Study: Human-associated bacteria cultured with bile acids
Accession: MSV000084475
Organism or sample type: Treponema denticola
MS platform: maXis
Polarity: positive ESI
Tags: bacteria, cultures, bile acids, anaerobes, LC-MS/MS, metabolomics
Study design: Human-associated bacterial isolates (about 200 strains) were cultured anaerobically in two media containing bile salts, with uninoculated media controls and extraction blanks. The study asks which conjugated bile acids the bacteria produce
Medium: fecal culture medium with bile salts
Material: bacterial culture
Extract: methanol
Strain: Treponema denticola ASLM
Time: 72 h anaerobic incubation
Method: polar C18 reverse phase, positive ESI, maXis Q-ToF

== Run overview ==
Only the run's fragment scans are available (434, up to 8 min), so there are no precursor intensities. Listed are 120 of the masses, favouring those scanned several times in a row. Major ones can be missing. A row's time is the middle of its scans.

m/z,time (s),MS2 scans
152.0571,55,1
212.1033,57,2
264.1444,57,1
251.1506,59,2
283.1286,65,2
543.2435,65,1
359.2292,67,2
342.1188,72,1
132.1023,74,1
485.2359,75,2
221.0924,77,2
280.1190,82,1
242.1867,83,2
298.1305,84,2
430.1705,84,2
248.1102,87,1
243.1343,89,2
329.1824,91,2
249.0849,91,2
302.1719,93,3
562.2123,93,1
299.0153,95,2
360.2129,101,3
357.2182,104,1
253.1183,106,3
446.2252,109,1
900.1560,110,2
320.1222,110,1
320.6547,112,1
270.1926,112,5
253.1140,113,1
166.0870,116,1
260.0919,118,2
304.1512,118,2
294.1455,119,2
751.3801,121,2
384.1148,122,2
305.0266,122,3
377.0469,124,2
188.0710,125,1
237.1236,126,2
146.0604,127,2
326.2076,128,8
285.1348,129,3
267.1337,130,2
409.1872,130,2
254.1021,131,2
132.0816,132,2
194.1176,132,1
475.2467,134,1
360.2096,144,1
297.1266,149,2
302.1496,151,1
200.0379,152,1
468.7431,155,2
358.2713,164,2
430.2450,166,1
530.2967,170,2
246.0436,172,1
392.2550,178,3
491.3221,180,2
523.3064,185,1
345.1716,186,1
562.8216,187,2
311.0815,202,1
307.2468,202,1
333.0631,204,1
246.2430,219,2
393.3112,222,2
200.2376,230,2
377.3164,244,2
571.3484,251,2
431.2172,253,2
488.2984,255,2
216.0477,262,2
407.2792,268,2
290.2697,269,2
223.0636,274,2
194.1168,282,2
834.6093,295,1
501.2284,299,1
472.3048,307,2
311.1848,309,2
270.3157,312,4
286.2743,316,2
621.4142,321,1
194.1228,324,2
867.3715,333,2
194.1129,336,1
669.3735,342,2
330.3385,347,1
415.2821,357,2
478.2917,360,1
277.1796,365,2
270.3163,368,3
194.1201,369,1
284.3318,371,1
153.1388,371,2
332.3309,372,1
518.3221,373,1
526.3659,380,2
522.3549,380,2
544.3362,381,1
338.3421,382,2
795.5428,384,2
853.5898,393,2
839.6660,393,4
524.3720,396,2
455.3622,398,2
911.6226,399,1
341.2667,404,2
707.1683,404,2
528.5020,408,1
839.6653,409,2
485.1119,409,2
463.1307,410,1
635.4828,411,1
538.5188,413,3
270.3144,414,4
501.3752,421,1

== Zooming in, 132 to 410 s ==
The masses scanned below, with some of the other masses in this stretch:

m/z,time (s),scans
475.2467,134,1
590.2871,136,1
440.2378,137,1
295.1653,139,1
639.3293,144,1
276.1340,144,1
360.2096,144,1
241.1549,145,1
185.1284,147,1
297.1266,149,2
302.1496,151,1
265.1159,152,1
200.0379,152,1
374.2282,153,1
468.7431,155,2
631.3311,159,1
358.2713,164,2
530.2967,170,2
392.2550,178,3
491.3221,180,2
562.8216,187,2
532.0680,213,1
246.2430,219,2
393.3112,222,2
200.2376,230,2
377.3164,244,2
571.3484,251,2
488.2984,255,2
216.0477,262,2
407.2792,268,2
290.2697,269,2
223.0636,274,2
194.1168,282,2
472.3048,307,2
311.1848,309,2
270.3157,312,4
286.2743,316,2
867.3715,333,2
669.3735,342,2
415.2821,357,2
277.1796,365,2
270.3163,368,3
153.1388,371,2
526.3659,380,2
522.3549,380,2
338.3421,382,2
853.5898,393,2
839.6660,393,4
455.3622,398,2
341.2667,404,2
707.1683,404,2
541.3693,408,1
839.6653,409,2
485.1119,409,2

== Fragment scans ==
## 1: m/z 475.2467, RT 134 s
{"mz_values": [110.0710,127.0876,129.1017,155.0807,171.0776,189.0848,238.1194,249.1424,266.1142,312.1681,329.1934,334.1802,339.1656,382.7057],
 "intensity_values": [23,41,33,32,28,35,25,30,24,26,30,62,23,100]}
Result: By mass alone: 127.0876 C6H11N2O+, 110.0710 C5H8N3+. Possible markers: 110.0710 (histidine immonium).

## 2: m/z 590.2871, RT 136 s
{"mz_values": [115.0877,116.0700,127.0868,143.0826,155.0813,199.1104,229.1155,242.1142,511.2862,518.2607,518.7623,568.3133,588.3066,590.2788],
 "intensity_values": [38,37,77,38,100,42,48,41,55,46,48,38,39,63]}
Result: By mass alone: 116.0700 C5H10NO2+.

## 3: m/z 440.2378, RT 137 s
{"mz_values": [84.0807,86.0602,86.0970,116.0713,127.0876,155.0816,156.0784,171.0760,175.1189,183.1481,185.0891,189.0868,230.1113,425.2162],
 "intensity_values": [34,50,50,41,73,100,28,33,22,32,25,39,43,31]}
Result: By mass alone: 127.0876 C6H11N2O+, 116.0713 C5H10NO2+, 86.0970 C5H12N+, 86.0602 C4H8NO+, 84.0807 C5H10N+. Possible markers: 86.0970 (leucine or isoleucine immonium), 84.0807 (lysine or pipecolate immonium).

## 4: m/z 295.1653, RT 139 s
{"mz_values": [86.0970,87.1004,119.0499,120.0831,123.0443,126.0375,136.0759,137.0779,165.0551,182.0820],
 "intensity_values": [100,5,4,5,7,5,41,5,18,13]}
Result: [M+H]+ of C15H22N2O4; a weak lead is H-Leu-Tyr-OH, CC(C)CC(N)C(=O)NC(Cc1ccc(O)cc1)C(=O)O or something close to it.

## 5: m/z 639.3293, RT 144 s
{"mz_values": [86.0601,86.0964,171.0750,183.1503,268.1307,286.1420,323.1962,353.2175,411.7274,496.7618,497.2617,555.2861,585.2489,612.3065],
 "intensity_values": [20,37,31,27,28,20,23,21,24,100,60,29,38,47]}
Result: By mass alone: 86.0964 C5H12N+, 86.0601 C4H8NO+. Possible markers: 86.0964 (leucine or isoleucine immonium).

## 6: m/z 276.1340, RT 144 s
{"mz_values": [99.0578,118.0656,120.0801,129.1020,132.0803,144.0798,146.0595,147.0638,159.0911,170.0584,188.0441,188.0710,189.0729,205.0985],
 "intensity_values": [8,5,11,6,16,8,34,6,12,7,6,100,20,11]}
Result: [M+H]+ of C14H17N3O3; a weak lead is Alanyl-tryptophan, CC(N)C(=O)NC(Cc1c[nH]c2ccccc12)C(=O)O or something close to it. Likely class: Carboxylic acids and derivatives.

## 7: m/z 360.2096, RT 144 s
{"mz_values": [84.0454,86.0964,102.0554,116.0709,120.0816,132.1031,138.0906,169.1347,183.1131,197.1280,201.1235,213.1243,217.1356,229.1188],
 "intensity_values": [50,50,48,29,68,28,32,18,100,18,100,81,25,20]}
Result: By mass alone: 120.0816 C8H10N+, 116.0709 C5H10NO2+, 102.0554 C4H8NO2+, 86.0964 C5H12N+, 84.0454 C4H6NO+. Possible markers: 120.0816 (phenylalanine immonium), 86.0964 (leucine or isoleucine immonium), 84.0454 (glutamate or glutamine fragment).

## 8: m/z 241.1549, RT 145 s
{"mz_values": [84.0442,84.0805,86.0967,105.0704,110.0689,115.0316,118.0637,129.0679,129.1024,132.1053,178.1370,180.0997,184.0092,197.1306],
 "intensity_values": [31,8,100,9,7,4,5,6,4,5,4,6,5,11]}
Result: Best ion formula, uncertain: C12H21N2O3+.

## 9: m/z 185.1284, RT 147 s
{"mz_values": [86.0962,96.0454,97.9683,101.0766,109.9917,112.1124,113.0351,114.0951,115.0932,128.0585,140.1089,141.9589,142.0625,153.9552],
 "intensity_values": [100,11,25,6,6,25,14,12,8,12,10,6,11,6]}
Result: Best ion formula, uncertain: C9H17N2O2+.
Ranked candidates for C9H16N2O2 [M+H]+: 3-methyl-6-(2-methylpropyl)piperazine-2,5-dione, CC(C)CC1NC(=O)C(C)NC1=O, p=0.08; 3-[(2S)-Butan-2-yl]-6-methylpiperazine-2,5-dione, CCC(C)C1NC(=O)C(C)NC1=O, p=0.06; other, p=0.86

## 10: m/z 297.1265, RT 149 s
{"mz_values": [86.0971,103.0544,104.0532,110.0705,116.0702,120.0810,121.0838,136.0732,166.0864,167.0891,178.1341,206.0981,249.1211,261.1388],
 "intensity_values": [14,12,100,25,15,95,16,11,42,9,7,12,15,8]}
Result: [M+H]+ of C14H20N2O3S; probably H-Met-Phe-OH, CSCCC(N)C(=O)NC(Cc1ccccc1)C(=O)O or a near isomer. Likely class: Carboxylic acids and derivatives.
Ranked candidates for C14H20N2O3S [M+H]+: H-Met-Phe-OH, CSCCC(N)C(=O)NC(Cc1ccccc1)C(=O)O, p=0.47; other, p=0.53

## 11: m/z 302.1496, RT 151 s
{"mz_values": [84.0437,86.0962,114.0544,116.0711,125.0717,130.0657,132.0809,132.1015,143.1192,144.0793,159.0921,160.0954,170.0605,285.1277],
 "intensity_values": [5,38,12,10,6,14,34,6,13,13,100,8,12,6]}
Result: [M+H]+ of C16H19N3O3; probably trp-pro, NC(Cc1c[nH]c2ccccc12)C(=O)N1CCCC1C(=O)O or a near isomer.

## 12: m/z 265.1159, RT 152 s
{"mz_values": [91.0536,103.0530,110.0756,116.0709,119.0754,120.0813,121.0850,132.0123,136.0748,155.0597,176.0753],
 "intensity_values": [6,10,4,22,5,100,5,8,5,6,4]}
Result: C11H18N2NaO4+; most likely C11H18N2O4 as [M+Na]+. No structure assigned. Another ion of the same compound would help confirm this.

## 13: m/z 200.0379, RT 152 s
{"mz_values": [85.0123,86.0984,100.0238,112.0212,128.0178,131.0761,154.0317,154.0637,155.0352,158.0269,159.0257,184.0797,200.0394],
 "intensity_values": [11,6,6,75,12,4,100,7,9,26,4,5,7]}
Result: Precursor loses C2H2O to 158.0269, CH2O2 to 154.0317. C8H10NO3S+; most likely C8H9NO3S as [M+H]+. No structure assigned. A better scan would help confirm this.

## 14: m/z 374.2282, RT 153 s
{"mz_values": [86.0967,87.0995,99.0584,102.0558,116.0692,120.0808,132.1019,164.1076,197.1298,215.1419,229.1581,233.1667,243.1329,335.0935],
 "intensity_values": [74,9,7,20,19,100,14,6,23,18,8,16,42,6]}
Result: C17H32N3O6+; most likely C17H31N3O6 as [M+H]+. No structure assigned.
Ranked candidates for C17H31N3O6 [M+H]+: Leu-Glu-Leu, CC(C)CC(N)C(=O)NC(CCC(=O)O)C(=O)NC(CC(C)C)C(=O)O, p=0.09; Leu-Glu-Ile, CCC(C)C(NC(=O)C(CCC(=O)O)NC(=O)C(N)CC(C)C)C(=O)O, p=0.08; Glu-Ile-Leu, CCC(C)C(NC(=O)C(N)CCC(=O)O)C(=O)NC(CC(C)C)C(=O)O, p=0.07; Ile-Glu-Ile, CCC(C)C(N)C(=O)NC(CCC(=O)O)C(=O)NC(C(=O)O)C(C)CC, p=0.06; other, p=0.70

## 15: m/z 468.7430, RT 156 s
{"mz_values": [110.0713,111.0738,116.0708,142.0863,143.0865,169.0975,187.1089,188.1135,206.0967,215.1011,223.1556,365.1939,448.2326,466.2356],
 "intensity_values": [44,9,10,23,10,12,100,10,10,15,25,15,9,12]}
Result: By mass alone: 143.0865 C11H11+, 116.0708 C5H10NO2+.

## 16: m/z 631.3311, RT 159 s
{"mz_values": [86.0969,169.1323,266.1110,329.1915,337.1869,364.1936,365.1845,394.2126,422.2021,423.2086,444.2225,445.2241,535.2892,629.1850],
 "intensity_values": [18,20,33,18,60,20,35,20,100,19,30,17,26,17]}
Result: By mass alone: 86.0969 C5H12N+. Possible markers: 86.0969 (leucine or isoleucine immonium).

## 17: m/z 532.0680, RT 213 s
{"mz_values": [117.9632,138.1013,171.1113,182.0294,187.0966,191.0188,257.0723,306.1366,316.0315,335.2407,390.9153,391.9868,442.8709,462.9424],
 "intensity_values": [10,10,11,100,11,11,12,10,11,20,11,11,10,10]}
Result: No annotation.

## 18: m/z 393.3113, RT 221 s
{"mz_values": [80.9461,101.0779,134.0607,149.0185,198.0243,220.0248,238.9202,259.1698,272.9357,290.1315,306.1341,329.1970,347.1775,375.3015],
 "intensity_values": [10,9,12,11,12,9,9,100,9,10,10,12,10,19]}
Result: Precursor loses H2O to 375.3015. Best ion formula, uncertain: C23H41N2O3+. Much of the strong signal is not assigned to this ion.

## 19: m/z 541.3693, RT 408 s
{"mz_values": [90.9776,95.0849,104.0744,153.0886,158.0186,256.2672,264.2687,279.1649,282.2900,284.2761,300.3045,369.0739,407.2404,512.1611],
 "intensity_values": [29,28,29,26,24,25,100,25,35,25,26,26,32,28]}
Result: By mass alone: 95.0849 C7H11+.

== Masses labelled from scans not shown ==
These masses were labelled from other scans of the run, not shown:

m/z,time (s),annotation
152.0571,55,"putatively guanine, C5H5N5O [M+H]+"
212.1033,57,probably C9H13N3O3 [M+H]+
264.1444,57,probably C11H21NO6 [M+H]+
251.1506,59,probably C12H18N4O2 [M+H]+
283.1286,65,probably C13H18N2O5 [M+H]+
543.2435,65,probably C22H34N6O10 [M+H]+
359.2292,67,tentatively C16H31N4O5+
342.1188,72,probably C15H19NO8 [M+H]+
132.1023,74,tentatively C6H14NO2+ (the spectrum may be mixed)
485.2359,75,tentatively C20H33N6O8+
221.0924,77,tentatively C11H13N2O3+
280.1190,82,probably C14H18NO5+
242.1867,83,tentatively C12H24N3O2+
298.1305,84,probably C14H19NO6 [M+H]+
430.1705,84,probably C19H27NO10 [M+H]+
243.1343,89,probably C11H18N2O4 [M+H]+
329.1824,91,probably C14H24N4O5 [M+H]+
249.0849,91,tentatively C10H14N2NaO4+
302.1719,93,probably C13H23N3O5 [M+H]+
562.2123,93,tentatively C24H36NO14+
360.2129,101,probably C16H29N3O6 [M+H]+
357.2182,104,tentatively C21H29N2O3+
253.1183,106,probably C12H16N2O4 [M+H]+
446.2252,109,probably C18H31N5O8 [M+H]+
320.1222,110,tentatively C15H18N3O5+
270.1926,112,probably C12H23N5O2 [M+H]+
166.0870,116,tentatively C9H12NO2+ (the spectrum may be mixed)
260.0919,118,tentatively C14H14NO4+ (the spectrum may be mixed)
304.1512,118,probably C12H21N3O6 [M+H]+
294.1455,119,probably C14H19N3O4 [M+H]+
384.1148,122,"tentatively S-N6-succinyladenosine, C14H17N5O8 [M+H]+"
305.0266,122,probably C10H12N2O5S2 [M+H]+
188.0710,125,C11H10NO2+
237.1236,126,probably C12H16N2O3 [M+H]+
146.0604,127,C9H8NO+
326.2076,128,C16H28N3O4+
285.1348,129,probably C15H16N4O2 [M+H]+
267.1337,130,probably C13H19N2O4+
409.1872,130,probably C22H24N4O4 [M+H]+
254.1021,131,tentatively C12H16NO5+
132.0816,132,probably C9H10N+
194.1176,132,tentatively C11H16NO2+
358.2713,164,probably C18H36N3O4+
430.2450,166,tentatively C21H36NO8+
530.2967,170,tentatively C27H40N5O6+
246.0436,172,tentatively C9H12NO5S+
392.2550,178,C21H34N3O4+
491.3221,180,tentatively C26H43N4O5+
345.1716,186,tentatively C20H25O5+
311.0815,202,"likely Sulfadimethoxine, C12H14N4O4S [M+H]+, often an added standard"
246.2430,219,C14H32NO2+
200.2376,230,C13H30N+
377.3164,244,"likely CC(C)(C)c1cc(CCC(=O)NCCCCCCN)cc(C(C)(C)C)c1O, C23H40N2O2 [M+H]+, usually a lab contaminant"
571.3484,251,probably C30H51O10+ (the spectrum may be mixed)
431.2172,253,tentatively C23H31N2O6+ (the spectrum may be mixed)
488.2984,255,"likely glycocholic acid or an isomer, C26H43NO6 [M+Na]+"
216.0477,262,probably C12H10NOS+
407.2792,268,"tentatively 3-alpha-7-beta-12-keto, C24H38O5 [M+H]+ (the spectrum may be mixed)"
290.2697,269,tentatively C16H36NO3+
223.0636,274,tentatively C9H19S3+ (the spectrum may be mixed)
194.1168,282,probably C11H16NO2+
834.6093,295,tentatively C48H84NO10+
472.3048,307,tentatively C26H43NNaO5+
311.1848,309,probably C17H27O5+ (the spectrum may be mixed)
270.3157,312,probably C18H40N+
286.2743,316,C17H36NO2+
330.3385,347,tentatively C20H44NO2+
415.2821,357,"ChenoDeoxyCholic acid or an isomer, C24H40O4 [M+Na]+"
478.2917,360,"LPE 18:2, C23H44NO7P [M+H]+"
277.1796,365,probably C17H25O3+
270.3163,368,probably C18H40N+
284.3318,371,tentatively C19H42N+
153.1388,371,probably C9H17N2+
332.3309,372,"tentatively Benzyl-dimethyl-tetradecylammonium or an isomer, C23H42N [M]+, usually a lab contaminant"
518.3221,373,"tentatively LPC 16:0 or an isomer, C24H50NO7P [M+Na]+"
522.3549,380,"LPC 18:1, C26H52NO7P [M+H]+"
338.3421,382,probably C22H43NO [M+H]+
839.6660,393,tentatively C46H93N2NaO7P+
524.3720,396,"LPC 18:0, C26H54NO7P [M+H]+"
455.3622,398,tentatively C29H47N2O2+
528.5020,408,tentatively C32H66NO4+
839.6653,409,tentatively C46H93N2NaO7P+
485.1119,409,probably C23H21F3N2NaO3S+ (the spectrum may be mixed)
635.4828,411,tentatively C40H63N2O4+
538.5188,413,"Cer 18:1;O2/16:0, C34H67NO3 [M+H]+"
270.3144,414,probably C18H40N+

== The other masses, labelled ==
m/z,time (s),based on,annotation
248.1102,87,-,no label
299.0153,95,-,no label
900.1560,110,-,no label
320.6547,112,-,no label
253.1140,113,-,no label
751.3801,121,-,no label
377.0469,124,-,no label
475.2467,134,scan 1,no label
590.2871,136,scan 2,no label
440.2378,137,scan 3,no label
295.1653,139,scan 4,"tentatively H-Leu-Tyr-OH or an isomer, C15H22N2O4 [M+H]+"
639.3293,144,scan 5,no label
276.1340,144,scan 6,"tentatively Alanyl-tryptophan or an isomer, C14H17N3O3 [M+H]+"
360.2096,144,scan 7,no label
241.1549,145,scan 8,tentatively C12H21N2O3+
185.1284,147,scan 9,tentatively C9H17N2O2+
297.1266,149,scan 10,"likely H-Met-Phe-OH or an isomer, C14H20N2O3S [M+H]+"
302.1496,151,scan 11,"likely trp-pro or an isomer, C16H19N3O3 [M+H]+"
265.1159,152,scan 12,probably C11H18N2O4 [M+Na]+
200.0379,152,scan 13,probably C8H9NO3S [M+H]+
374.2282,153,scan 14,probably C17H31N3O6 [M+H]+
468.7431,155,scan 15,no label
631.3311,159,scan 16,no label
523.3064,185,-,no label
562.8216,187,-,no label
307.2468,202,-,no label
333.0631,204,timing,"probably [M+Na]+ of the molecule that gives 311.0815 (likely Sulfadimethoxine), often an added standard"
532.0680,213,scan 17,no label
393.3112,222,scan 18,tentatively C23H41N2O3+ (the spectrum may be mixed)
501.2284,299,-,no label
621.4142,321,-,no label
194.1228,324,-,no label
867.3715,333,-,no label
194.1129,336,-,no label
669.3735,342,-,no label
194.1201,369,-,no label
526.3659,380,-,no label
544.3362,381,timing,probably [M+Na]+ of the molecule that gives 522.3549 (LPC 18:1)
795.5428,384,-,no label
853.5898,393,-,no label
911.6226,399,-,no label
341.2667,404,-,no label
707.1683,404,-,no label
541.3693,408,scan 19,no label
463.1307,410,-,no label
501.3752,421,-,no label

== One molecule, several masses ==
- At 202 s, 2 masses probably come from one molecule, likely Sulfadimethoxine (C12H14N4O4S), often an added standard: 311.0815 [M+H]+ and 333.0631 [M+Na]+.
- At 380 s, 2 masses probably come from one molecule, LPC 18:1 (C26H52NO7P): 522.3549 [M+H]+ and 544.3362 [M+Na]+.